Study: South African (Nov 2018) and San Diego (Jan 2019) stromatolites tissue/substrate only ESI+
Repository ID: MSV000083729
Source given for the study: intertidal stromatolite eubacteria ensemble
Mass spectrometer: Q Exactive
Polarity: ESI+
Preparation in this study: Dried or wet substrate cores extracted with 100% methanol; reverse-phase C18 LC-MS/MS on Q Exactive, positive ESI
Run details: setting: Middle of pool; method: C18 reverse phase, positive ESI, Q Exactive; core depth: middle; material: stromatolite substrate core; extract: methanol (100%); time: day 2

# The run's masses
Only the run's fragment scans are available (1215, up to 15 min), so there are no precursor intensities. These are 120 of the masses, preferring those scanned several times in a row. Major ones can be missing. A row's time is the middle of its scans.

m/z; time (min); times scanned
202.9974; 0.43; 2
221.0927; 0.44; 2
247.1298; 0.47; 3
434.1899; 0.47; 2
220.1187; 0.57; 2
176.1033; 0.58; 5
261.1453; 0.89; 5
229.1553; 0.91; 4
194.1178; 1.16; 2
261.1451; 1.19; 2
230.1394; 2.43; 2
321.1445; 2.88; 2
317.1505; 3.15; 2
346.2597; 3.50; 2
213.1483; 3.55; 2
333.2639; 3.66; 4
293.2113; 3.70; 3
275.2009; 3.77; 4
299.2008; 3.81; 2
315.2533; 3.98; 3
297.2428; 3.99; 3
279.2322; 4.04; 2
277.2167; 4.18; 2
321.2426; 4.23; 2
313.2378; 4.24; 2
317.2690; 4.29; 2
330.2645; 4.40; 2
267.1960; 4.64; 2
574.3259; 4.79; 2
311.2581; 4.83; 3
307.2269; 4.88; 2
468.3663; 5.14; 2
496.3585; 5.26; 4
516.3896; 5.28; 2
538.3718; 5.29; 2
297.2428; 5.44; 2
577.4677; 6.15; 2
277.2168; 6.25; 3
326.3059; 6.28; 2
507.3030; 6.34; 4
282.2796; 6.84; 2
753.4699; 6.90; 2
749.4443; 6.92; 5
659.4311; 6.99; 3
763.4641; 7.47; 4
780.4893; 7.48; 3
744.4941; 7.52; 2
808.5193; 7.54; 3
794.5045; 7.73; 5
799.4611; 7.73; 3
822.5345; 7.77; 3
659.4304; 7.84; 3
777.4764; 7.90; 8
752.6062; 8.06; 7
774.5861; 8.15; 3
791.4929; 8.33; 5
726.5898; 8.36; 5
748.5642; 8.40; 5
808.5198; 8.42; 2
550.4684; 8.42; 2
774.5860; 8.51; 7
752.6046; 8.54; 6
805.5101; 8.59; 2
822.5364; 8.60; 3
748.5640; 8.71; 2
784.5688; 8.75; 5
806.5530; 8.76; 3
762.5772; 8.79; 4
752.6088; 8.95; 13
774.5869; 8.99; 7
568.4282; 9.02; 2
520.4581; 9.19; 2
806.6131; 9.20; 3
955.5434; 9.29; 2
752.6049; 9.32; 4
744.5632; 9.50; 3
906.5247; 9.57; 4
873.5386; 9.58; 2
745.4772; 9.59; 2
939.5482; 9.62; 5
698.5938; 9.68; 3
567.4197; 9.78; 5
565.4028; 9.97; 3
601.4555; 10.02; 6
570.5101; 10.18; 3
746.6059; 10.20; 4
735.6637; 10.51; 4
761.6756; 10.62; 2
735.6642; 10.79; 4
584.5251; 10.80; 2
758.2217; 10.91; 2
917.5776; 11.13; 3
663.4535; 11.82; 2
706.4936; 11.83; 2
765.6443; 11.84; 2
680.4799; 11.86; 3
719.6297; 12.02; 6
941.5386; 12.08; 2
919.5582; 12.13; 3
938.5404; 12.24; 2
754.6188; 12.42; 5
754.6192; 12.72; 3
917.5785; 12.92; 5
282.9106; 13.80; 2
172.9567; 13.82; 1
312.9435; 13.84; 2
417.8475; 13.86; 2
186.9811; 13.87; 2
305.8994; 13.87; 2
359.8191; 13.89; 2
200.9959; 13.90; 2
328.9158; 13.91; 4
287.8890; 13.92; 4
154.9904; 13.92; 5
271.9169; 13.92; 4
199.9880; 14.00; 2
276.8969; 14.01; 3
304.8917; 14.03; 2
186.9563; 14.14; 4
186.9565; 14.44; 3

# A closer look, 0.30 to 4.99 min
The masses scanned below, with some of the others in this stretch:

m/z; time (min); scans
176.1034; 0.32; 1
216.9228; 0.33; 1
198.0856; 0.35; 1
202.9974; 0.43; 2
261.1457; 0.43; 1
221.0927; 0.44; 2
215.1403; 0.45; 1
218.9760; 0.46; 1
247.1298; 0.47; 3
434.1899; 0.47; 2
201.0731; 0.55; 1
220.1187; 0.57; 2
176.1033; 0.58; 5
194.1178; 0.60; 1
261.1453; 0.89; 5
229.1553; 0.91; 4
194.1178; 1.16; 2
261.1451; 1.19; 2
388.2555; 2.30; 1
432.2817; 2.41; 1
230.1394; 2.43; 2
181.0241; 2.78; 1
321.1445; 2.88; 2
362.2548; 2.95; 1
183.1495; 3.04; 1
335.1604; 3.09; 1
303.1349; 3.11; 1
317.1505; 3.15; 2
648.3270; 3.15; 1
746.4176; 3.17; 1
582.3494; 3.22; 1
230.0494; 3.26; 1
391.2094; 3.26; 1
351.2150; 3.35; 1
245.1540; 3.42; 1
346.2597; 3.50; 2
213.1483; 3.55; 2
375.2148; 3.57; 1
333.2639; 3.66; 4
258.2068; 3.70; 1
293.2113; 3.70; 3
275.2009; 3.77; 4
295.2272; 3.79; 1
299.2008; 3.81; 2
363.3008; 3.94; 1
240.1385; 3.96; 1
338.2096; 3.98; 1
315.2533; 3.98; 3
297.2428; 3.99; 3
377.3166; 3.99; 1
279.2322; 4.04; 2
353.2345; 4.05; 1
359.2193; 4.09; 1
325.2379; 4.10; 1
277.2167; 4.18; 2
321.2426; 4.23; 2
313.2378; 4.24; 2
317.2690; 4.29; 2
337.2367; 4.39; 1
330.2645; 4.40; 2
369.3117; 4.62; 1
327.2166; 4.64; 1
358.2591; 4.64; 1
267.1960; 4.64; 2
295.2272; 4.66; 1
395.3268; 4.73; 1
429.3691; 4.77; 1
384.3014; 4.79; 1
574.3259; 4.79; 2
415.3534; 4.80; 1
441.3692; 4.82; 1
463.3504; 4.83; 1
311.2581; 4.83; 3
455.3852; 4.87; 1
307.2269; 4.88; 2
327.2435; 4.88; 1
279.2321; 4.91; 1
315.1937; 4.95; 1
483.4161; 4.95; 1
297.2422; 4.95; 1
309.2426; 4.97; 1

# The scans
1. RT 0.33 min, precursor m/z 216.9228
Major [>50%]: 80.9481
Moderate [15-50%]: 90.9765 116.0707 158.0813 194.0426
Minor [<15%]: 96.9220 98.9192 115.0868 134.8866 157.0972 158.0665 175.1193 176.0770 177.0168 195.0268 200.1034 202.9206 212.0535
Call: Unassigned.

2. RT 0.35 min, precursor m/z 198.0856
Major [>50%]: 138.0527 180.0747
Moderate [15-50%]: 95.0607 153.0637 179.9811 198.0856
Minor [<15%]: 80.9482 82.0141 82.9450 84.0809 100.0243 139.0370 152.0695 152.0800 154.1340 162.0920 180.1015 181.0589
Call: Best ion formula, uncertain: C6H13N3NaO3+.
Annotated peaks: 84.0809: C5H10N+ | 95.0607: C5H7N2+ | 138.0527: C5H9NNaO2+ loss of CH4N2O | 139.0370: C5H8NaO3+ loss of CH5N3 | 152.0800: C5H11N3NaO+ loss of CH2O2 | 153.0637: C5H10N2NaO2+ loss of CH3NO | 180.0747: C6H11N3NaO2+ loss of H2O | 181.0589: C6H10N2NaO3+ loss of NH3 | 198.0856: C6H13N3NaO3+ (precursor)

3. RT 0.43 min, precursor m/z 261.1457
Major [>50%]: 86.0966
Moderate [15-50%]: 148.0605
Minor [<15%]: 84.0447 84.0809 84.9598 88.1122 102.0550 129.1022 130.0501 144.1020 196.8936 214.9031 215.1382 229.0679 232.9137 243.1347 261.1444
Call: Tentatively 2-[[(2S)-2-aminohexanoyl]amino]pentanedioic acid, CCCCC(N)C(=O)NC(CCC(=O)O)C(=O)O or a related isomer (C11H20N2O5, [M+H]+).
Annotated peaks: 86.0966: C5H12N+ | 130.0501: C5H8NO3+ | 144.1020: C7H14NO2+ | 148.0605: C5H10NO4+ | 261.1444: C11H21N2O5+ (precursor)

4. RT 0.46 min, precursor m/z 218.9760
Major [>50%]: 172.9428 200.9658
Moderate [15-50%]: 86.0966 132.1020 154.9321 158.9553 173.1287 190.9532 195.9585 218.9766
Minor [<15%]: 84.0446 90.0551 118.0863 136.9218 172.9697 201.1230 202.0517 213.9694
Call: Precursor loses H2O to 200.9658, C2H4O2 to 158.9553.

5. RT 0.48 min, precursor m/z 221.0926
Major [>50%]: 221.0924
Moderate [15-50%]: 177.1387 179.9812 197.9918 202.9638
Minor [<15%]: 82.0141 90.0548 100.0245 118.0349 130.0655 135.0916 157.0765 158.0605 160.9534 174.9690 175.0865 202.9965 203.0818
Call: Likely formula C11H12N2O3 ([M+H]+, ion C11H13N2O3+).

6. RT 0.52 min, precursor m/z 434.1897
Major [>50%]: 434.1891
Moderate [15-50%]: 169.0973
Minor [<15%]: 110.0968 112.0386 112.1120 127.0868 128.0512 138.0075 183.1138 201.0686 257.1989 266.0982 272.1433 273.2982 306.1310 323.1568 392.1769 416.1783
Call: Likely formula C17H31N5O4S2 ([M+H]+, ion C17H32N5O4S2+). This scan alone may not settle the call.
Annotated peaks: 110.0968: C7H12N+ | 112.0386: C5H6NO2+ | 112.1120: C7H14N+ | 127.0868: C6H11N2O+ | 169.0973: C8H13N2O2+ | 183.1138: C9H15N2O2+ | 201.0686: C8H13N2O2S+ | 266.0982: C14H18O3S+• | 272.1433: C12H22N3O2S+ | 306.1310: C12H24N3O2S2+ | 323.1568: C12H27N4O2S2+ | 416.1783: C17H30N5O3S2+ loss of H2O | 434.1891: C17H32N5O4S2+ (precursor)

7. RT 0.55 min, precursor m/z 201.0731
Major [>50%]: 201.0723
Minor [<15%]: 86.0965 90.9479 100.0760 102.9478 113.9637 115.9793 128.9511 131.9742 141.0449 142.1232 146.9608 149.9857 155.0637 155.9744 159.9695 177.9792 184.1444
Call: Not annotated.

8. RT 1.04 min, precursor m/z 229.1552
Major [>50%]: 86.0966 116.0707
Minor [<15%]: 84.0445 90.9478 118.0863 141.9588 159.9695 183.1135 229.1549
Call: Tentatively H-Ile-Pro-OH, CCC(C)C(N)C(=O)N1CCCC1C(=O)O or a related isomer (C11H20N2O3, [M+H]+). Likely class: Carboxylic acids and derivatives.
Ranked candidates for C11H20N2O3 [M+H]+: H-Ile-Pro-OH, CCC(C)C(N)C(=O)N1CCCC1C(=O)O 0.18 | Leucylproline, CC(C)CC(N)C(=O)N1CCCC1C(=O)O 0.14 | not listed 0.68
Annotated peaks: 86.0966: C5H12N+ | 116.0707: C5H10NO2+ | 229.1549: C11H21N2O3+ (precursor)

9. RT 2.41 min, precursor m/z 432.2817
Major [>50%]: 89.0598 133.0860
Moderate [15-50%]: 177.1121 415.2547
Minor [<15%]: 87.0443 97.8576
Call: [M+NH4]+ of C18H38O10, probably Nonaethylene glycol, OCCOCCOCCOCCOCCOCCOCCOCCOCCO.
Ranked candidates for C18H38O10 [M+NH4]+: Nonaethylene glycol, OCCOCCOCCOCCOCCOCCOCCOCCOCCO 0.88 | not listed 0.12
Annotated peaks: 87.0443: C4H7O2+ | 89.0598: C4H9O2+ | 133.0860: C6H13O3+ | 177.1121: C8H17O4+ | 415.2547: C18H39O10+ loss of NH3

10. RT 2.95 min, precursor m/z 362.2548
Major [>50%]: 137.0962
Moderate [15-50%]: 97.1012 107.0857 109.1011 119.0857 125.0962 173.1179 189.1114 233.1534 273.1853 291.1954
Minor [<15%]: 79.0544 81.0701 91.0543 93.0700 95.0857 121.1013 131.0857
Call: Tentatively delta14-9-PhytoF, CCC(O)C=CC(O)C1CC(O)C(CCCCCCCC(=O)O)O1 or a related isomer (C18H32O6, [M+NH4]+).
Ranked candidates for C18H32O6 [M+NH4]+: delta14-9-PhytoF, CCC(O)C=CC(O)C1CC(O)C(CCCCCCCC(=O)O)O1 0.07 | delta14-10-PhytoF, CCC(O)C=CC1OC(C(O)CCCCCCCC(=O)O)CC1O 0.05 | FA 18:2+4O, CCC(O)C1CC(O)C(C=CC(O)CCCCCCCC(=O)O)O1 0.04 | delta10-13-PhytoF, CCC1OC(C(O)C=CC(O)CCCCCCCC(=O)O)CC1O 0.03 | not listed 0.81
Annotated peaks: 79.0544: C6H7+ | 81.0701: C6H9+ | 91.0543: C7H7+ | 93.0700: C7H9+ | 95.0857: C7H11+ | 97.1012: C7H13+ | 107.0857: C8H11+ | 109.1011: C8H13+ | 119.0857: C9H11+ | 121.1013: C9H13+ | 125.0962: C8H13O+ | 131.0857: C10H11+ | 137.0962: C9H13O+ | 173.1179: C9H17O3+ | 189.1114: C9H17O4+ | 233.1534: C15H21O2+ | 273.1853: C18H25O2+ | 291.1954: C18H27O3+

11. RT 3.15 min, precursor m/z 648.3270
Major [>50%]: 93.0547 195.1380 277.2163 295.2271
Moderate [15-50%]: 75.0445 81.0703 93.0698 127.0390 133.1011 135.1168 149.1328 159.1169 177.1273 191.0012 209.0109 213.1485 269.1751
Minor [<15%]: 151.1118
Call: Low-mass fragments fit 159.1169 C12H15+, 151.1118 C10H15O+, 149.1328 C11H17+, 135.1168 C10H15+, 133.1011 C10H13+, 127.0390 C6H7O3+, 93.0698 C7H9+, 93.0547 C3H9O3+, 81.0703 C6H9+, 75.0445 C3H7O2+.

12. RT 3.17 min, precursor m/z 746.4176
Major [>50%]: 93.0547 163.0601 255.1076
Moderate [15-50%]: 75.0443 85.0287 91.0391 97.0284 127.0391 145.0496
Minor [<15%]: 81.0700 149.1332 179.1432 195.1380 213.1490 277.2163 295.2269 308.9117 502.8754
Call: Low-mass fragments fit 163.0601 C6H11O5+, 145.0496 C6H9O4+, 127.0391 C6H7O3+, 97.0284 C5H5O2+, 93.0547 C3H9O3+, 91.0391 C3H7O3+, 85.0287 C4H5O2+, 75.0443 C3H7O2+. Often a marker: 163.0601 (hexose oxonium); isomers are possible.

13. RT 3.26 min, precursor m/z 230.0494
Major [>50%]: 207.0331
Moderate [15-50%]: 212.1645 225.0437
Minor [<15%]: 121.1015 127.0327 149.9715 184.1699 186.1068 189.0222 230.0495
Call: Likely siloxane background ion.

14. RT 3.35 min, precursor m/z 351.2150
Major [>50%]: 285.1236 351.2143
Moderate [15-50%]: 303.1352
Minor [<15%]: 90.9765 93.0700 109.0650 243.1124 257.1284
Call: Best ion formula, uncertain: C18H32NaO5+. This ion alone may not settle the call.

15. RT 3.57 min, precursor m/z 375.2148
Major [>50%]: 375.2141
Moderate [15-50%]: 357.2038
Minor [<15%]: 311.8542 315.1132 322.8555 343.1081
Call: Tentatively Prostaglandin E2, CCCCCC(O)C=CC1C(O)CC(=O)C1CC=CCCCC(=O)O or a related isomer (C20H32O5, [M+Na]+).
Ranked candidates for C20H32O5 [M+Na]+: Prostaglandin E2, CCCCCC(O)C=CC1C(O)CC(=O)C1CC=CCCCC(=O)O 0.41 | PGI2, CCCCCC(O)C=CC1C(O)CC2OC(=CCCCC(=O)O)CC21 0.18 | PGD2 (LMFA03010004), CCCCCC(O)C=CC1C(=O)CC(O)C1CC=CCCCC(=O)O 0.09 | CCCCCC1C(=O)CC(O)C1C=CC(O)CC=CCCCC(=O)O 0.06 | not listed 0.26
Annotated peaks: 357.2038: C20H30NaO4+ loss of H2O | 375.2141: C20H32NaO5+ (precursor)

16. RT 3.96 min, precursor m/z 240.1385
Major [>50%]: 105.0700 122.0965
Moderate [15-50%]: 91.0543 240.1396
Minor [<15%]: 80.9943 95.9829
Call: [M+H]+ of C16H17NO, probably 2-phenyl-N-(2-phenylethyl)acetamide, O=C(Cc1ccccc1)NCCc1ccccc1.
Ranked candidates for C16H17NO [M+H]+: 2-phenyl-N-(2-phenylethyl)acetamide, O=C(Cc1ccccc1)NCCc1ccccc1 0.72 | not listed 0.28
Annotated peaks: 91.0543: C7H7+ benzyl/tropylium | 105.0700: C8H9+ | 122.0965: C8H12N+ | 240.1396: C16H18NO+ (precursor)

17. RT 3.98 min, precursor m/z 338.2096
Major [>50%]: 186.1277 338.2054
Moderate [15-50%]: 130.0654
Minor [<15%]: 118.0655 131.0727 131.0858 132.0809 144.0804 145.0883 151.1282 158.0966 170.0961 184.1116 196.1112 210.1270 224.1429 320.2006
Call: Formula candidates: C15H33NO5P+, score 0.18. Low-mass fragments fit 170.0961 C12H12N+, 158.0966 C11H12N+, 144.0804 C10H10N+, 132.0809 C9H10N+, 131.0858 C10H11+, 130.0654 C9H8N+, 118.0655 C8H8N+. Often a marker: 130.0654 (indole methylene); isomers are possible.

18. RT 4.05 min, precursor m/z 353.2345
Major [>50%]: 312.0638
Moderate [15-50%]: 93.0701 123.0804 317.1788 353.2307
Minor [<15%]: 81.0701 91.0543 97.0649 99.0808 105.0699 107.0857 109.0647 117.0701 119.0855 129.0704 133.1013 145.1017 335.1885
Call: Low-mass fragments fit 145.1017 C11H13+, 133.1013 C10H13+, 129.0704 C10H9+, 123.0804 C8H11O+, 119.0855 C9H11+, 117.0701 C9H9+, 109.0647 C7H9O+, 107.0857 C8H11+, 105.0699 C8H9+, 99.0808 C6H11O+, 97.0649 C6H9O+, 93.0701 C7H9+, 91.0543 C7H7+, 81.0701 C6H9+.

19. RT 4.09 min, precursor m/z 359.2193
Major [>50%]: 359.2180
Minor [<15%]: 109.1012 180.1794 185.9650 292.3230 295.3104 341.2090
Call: Best ion formula, uncertain: C20H32NaO4+.
Annotated peaks: 109.1012: C8H13+ | 341.2090: C20H30NaO3+ loss of H2O | 359.2180: C20H32NaO4+ (precursor)

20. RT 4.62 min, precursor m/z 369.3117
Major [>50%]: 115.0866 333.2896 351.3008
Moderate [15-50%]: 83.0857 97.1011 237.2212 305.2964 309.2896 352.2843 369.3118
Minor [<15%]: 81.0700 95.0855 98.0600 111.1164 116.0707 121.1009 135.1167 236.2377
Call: Probably FA 16:1 amide of ornithine, C21H40N2O3, as [M+H]+.
Annotated peaks: 81.0700: C6H9+ | 83.0857: C6H11+ | 95.0855: C7H11+ | 97.1011: C7H13+ | 98.0600: C5H8NO+ | 111.1164: C8H15+ | 115.0866: C5H11N2O+ | 116.0707: C5H10NO2+ | 121.1009: C9H13+ | 135.1167: C10H15+ | 236.2377: C16H30N+ | 237.2212: C16H29O+ | 305.2964: C20H37N2+ loss of CH2O2 + H2O | 309.2896: C19H37N2O+ loss of C2H4O2 | 333.2896: C21H37N2O+ loss of 2 H2O | 351.3008: C21H39N2O2+ loss of H2O | 352.2843: C21H38NO3+ loss of NH3 | 369.3118: C21H41N2O3+ (precursor)

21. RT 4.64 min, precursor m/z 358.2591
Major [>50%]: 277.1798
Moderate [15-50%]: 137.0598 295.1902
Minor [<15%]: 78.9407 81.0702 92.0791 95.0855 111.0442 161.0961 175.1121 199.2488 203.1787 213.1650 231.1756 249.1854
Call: Tentatively COC(=O)CCCCCCCCCCC1(OC)OC(=O)C(C)=C1C or a related isomer (C19H32O5, [M+NH4]+).
Ranked candidates for C19H32O5 [M+NH4]+: COC(=O)CCCCCCCCCCC1(OC)OC(=O)C(C)=C1C 0.42 | COC1(OC)CC(=O)C(CCCCCCCCCCO)=C(C)C1=O 0.04 | not listed 0.54
Annotated peaks: 111.0442: C6H7O2+ | 137.0598: C8H9O2+ | 249.1854: C16H25O2+ | 277.1798: C17H25O3+ | 295.1902: C17H27O4+

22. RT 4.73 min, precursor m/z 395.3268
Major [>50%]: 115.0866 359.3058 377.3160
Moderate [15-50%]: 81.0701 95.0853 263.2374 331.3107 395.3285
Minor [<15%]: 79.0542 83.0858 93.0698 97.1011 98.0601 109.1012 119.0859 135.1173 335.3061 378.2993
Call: Ion formula C23H43N2O3+; adduct and structure open. Likely class: Carboxylic acids and derivatives.
Annotated peaks: 79.0542: C6H7+ | 81.0701: C6H9+ | 83.0858: C6H11+ | 93.0698: C7H9+ | 95.0853: C7H11+ | 97.1011: C7H13+ | 98.0601: C5H8NO+ | 109.1012: C8H13+ | 115.0866: C5H11N2O+ | 119.0859: C9H11+ | 135.1173: C10H15+ | 263.2374: C18H31O+ | 331.3107: C22H39N2+ loss of CH2O2 + H2O | 335.3061: C21H39N2O+ loss of C2H4O2 | 359.3058: C23H39N2O+ loss of 2 H2O | 377.3160: C23H41N2O2+ loss of H2O | 378.2993: C23H40NO3+ loss of NH3 | 395.3285: C23H43N2O3+ (precursor)

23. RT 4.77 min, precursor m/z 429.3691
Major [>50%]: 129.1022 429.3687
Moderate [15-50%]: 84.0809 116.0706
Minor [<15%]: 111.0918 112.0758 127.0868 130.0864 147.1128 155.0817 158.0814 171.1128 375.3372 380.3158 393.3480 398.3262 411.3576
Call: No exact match. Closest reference: 3-hydroxytetradecanoyl lysine, CCCCCCCCCCCC(O)CC(=O)NC(CCCCN)C(=O)O ([M+H]+ 373.3061), shifted by +56.0626 (+C4H8). Likely C24H48N2O4, observed as [M+H]+. The scaffold is a hypothesis.
Annotated peaks: 84.0809: C5H10N+ | 111.0918: C6H11N2+ | 112.0758: C6H10NO+ | 127.0868: C6H11N2O+ | 129.1022: C6H13N2O+ | 130.0864: C6H12NO2+ | 147.1128: C6H15N2O2+ | 155.0817: C7H11N2O2+ | 171.1128: C8H15N2O2+ | 375.3372: C24H43N2O+ loss of 3 H2O | 393.3480: C24H45N2O2+ loss of 2 H2O | 411.3576: C24H47N2O3+ loss of H2O | 429.3687: C24H49N2O4+ (precursor)

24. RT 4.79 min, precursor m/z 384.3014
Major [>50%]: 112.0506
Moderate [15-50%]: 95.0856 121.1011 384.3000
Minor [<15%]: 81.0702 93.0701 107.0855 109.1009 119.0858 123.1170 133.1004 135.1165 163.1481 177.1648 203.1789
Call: Likely formula C24H37N3O ([M+H]+, ion C24H38N3O+).
Annotated peaks: 81.0702: C6H9+ | 93.0701: C7H9+ | 95.0856: C7H11+ | 107.0855: C8H11+ | 109.1009: C8H13+ | 112.0506: C4H6N3O+ | 121.1011: C9H13+ | 135.1165: C10H15+ | 384.3000: C24H38N3O+ (precursor)

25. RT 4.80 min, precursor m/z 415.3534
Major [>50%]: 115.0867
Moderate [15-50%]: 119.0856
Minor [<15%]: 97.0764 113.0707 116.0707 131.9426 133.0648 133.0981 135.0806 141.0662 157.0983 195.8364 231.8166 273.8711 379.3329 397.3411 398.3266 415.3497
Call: Likely formula C23H46N2O4 ([M+H]+, ion C23H47N2O4+).
Ranked candidates for C23H46N2O4 [M+H]+: 3-hydroxyoctadecanoyl ornithine, CCCCCCCCCCCCCCCC(O)CC(=O)NC(CCCN)C(=O)O 0.19 | not listed 0.81
Annotated peaks: 115.0867: C5H11N2O+ | 116.0707: C5H10NO2+ | 119.0856: C9H11+ | 133.0648: C9H9O+ | 379.3329: C23H43N2O2+ loss of 2 H2O | 415.3497: C23H47N2O4+ (precursor)

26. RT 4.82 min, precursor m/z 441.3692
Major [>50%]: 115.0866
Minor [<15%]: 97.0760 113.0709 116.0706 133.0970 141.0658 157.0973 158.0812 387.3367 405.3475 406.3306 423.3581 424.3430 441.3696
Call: Likely formula C25H48N2O4 ([M+H]+, ion C25H49N2O4+).
Annotated peaks: 115.0866: C5H11N2O+ | 116.0706: C5H10NO2+ | 405.3475: C25H45N2O2+ loss of 2 H2O | 423.3581: C25H47N2O3+ loss of H2O | 441.3696: C25H49N2O4+ (precursor)

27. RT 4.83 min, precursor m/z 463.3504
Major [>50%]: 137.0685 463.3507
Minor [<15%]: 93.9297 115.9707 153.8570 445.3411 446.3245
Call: Elutes with scan 26, and together they fit one molecule, C25H48N2O4, as [M+H]+ there and [M+Na]+ here. That would make the ion C25H48N2NaO4+.
Annotated peaks: 137.0685: C5H10N2NaO+ | 445.3411: C25H46N2NaO3+ loss of H2O | 446.3245: C25H45NNaO4+ loss of NH3 | 463.3507: C25H48N2NaO4+ (precursor)

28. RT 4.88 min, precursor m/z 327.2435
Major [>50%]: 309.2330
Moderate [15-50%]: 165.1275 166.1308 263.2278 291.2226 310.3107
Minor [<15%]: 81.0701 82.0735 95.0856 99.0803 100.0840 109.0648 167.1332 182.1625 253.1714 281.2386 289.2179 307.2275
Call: Likely formula C21H30N2O ([M+H]+, ion C21H31N2O+).
Ranked candidates for C21H30N2O [M+H]+: Quinacainol, CC(C)(C)c1cc(C(O)CCC2CCNCC2)c2ccccc2n1 0.15 | Cc1[nH]nc2c1C1(C)CCC3C(CC=C4CC(O)CCC43C)C1C2 0.03 | not listed 0.82
Annotated peaks: 81.0701: C6H9+ | 95.0856: C7H11+ | 99.0803: C6H11O+ | 109.0648: C7H9O+ | 165.1275: C11H17O+ | 309.2330: C21H29N2+ loss of H2O

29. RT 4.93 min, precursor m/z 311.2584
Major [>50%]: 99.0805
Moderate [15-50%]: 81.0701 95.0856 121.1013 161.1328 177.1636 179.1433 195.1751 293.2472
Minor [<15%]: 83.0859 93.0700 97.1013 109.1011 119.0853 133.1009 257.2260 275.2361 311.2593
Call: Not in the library, but it fragments like FA 18:2;O offset by +14.0157 = +CH2. So [M+H]+ of C19H34O3. Reads as one more CH2 (methylated form or homolog). The scaffold is a hypothesis.
Annotated peaks: 95.0856: C7H11+ | 97.1013: C7H13+ | 99.0805: C6H11O+ | 109.1011: C8H13+ | 119.0853: C9H11+ | 121.1013: C9H13+ | 133.1009: C10H13+ | 161.1328: C12H17+ | 177.1636: C13H21+ | 179.1433: C12H19O+ | 195.1751: C13H23O+ | 257.2260: C19H29+ loss of 3 H2O | 275.2361: C19H31O+ loss of 2 H2O | 293.2472: C19H33O2+ loss of H2O | 311.2593: C19H35O3+ (precursor)

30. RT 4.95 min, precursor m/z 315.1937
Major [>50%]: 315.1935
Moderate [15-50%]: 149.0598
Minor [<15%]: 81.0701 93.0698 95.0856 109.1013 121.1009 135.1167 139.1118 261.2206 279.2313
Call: Ion formula C18H28NaO3+; adduct and structure open. This ion alone may not settle the call.
Annotated peaks: 81.0701: C6H9+ | 93.0698: C7H9+ | 95.0856: C7H11+ | 109.1013: C8H13+ | 121.1009: C9H13+ | 135.1167: C10H15+ | 139.1118: C9H15O+ | 149.0598: C9H9O2+ | 315.1935: C18H28NaO3+ (precursor)

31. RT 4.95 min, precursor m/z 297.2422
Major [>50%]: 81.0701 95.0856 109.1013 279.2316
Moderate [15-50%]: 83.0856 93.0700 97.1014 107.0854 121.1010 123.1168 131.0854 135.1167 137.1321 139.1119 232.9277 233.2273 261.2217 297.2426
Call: Ion formula C18H33O3+; adduct and structure open.
Annotated peaks: 81.0701: C6H9+ | 83.0856: C6H11+ | 93.0700: C7H9+ | 95.0856: C7H11+ | 97.1014: C7H13+ | 107.0854: C8H11+ | 109.1013: C8H13+ | 121.1010: C9H13+ | 123.1168: C9H15+ | 131.0854: C10H11+ | 135.1167: C10H15+ | 137.1321: C10H17+ | 139.1119: C9H15O+ | 233.2273: C17H29+ loss of CH2O2 + H2O | 261.2217: C18H29O+ loss of 2 H2O | 279.2316: C18H31O2+ loss of H2O | 297.2426: C18H33O3+ (precursor)

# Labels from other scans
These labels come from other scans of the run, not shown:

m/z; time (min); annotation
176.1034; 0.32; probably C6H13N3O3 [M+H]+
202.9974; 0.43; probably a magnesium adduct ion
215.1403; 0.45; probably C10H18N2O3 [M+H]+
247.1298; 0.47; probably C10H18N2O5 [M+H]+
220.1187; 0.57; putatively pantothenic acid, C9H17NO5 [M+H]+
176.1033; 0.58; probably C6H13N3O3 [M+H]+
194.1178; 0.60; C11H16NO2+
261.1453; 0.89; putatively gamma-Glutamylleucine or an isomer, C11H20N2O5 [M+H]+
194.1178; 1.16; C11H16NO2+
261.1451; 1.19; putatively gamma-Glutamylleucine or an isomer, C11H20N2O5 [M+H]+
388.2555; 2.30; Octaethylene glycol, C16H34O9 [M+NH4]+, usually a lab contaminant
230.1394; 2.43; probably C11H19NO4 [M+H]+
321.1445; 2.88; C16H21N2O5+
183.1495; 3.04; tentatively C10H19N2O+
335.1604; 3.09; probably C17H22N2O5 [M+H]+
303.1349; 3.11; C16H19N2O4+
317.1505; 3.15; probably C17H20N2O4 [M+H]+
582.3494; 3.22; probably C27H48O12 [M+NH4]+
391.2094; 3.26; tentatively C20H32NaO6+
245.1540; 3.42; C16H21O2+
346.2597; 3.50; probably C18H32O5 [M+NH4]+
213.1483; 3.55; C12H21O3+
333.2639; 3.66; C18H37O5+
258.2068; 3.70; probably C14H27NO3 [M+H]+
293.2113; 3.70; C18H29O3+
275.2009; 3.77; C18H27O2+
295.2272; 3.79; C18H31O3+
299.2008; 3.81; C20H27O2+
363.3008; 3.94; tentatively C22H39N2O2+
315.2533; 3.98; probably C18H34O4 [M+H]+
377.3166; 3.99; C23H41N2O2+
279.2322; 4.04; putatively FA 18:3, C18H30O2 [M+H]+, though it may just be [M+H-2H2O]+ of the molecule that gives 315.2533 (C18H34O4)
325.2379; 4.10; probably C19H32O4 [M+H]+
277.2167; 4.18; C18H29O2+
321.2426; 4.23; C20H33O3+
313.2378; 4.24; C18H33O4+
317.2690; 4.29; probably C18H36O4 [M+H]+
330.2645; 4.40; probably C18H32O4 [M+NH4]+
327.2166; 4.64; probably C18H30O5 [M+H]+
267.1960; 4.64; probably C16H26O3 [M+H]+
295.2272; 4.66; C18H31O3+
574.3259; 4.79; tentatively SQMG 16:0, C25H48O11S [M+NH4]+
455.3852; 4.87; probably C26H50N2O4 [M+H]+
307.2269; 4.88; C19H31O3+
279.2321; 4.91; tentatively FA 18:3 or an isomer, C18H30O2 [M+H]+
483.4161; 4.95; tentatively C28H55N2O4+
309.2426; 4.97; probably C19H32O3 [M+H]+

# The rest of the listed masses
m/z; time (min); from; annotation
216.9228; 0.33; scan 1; unlabelled
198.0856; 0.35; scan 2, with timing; probably [M+Na]+ of the molecule that gives 176.1034 (C6H13N3O3)
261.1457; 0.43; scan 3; tentatively 2-[[(2S)-2-aminohexanoyl]amino]pentanedioic acid or an isomer, C11H20N2O5 [M+H]+
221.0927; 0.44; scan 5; probably C11H12N2O3 [M+H]+
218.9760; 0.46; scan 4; unlabelled
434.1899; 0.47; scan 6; probably C17H31N5O4S2 [M+H]+
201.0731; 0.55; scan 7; unlabelled
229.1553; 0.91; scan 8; tentatively H-Ile-Pro-OH or an isomer, C11H20N2O3 [M+H]+
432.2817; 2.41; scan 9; likely Nonaethylene glycol, C18H38O10 [M+NH4]+, usually a lab contaminant
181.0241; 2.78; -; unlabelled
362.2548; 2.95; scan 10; tentatively delta14-9-PhytoF or an isomer, C18H32O6 [M+NH4]+
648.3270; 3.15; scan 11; unlabelled
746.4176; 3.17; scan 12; unlabelled
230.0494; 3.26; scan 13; probably a siloxane background ion
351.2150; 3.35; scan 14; tentatively C18H32NaO5+
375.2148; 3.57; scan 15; tentatively Prostaglandin E2 or an isomer, C20H32O5 [M+Na]+
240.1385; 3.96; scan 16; likely 2-phenyl-N-(2-phenylethyl)acetamide, C16H17NO [M+H]+
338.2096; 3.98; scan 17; unlabelled
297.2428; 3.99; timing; probably [M+H-H2O]+ of the molecule that gives 315.2533 (C18H34O4)
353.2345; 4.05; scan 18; unlabelled
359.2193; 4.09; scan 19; tentatively C20H32NaO4+
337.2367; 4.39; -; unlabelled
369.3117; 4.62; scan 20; likely FA 16:1 amide of ornithine, C21H40N2O3 [M+H]+
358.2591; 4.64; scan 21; tentatively COC(=O)CCCCCCCCCCC1(OC)OC(=O)C(C)=C1C or an isomer, C19H32O5 [M+NH4]+
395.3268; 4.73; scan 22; C23H43N2O3+
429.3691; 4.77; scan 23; probably C24H48N2O4 [M+H]+
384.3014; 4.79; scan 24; probably C24H37N3O [M+H]+
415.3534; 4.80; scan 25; probably C23H46N2O4 [M+H]+
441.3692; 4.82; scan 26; probably C25H48N2O4 [M+H]+
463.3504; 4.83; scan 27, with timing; probably [M+Na]+ of the molecule that gives 441.3692 (C25H48N2O4)
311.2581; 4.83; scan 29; probably C19H34O3 [M+H]+
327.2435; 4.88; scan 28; probably C21H30N2O [M+H]+
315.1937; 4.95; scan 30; probably C18H28NaO3+
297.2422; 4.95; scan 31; C18H33O3+

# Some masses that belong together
- At 0.32 min, 2 masses probably come from one molecule, C6H13N3O3: 176.1034 [M+H]+ and 198.0856 [M+Na]+.
- At 3.98 min, 2 masses probably come from one molecule, C18H34O4: 315.2533 [M+H]+ and 297.2428 [M+H-H2O]+.
- At 4.82 min, 2 masses probably come from one molecule, C25H48N2O4: 441.3692 [M+H]+ and 463.3504 [M+Na]+.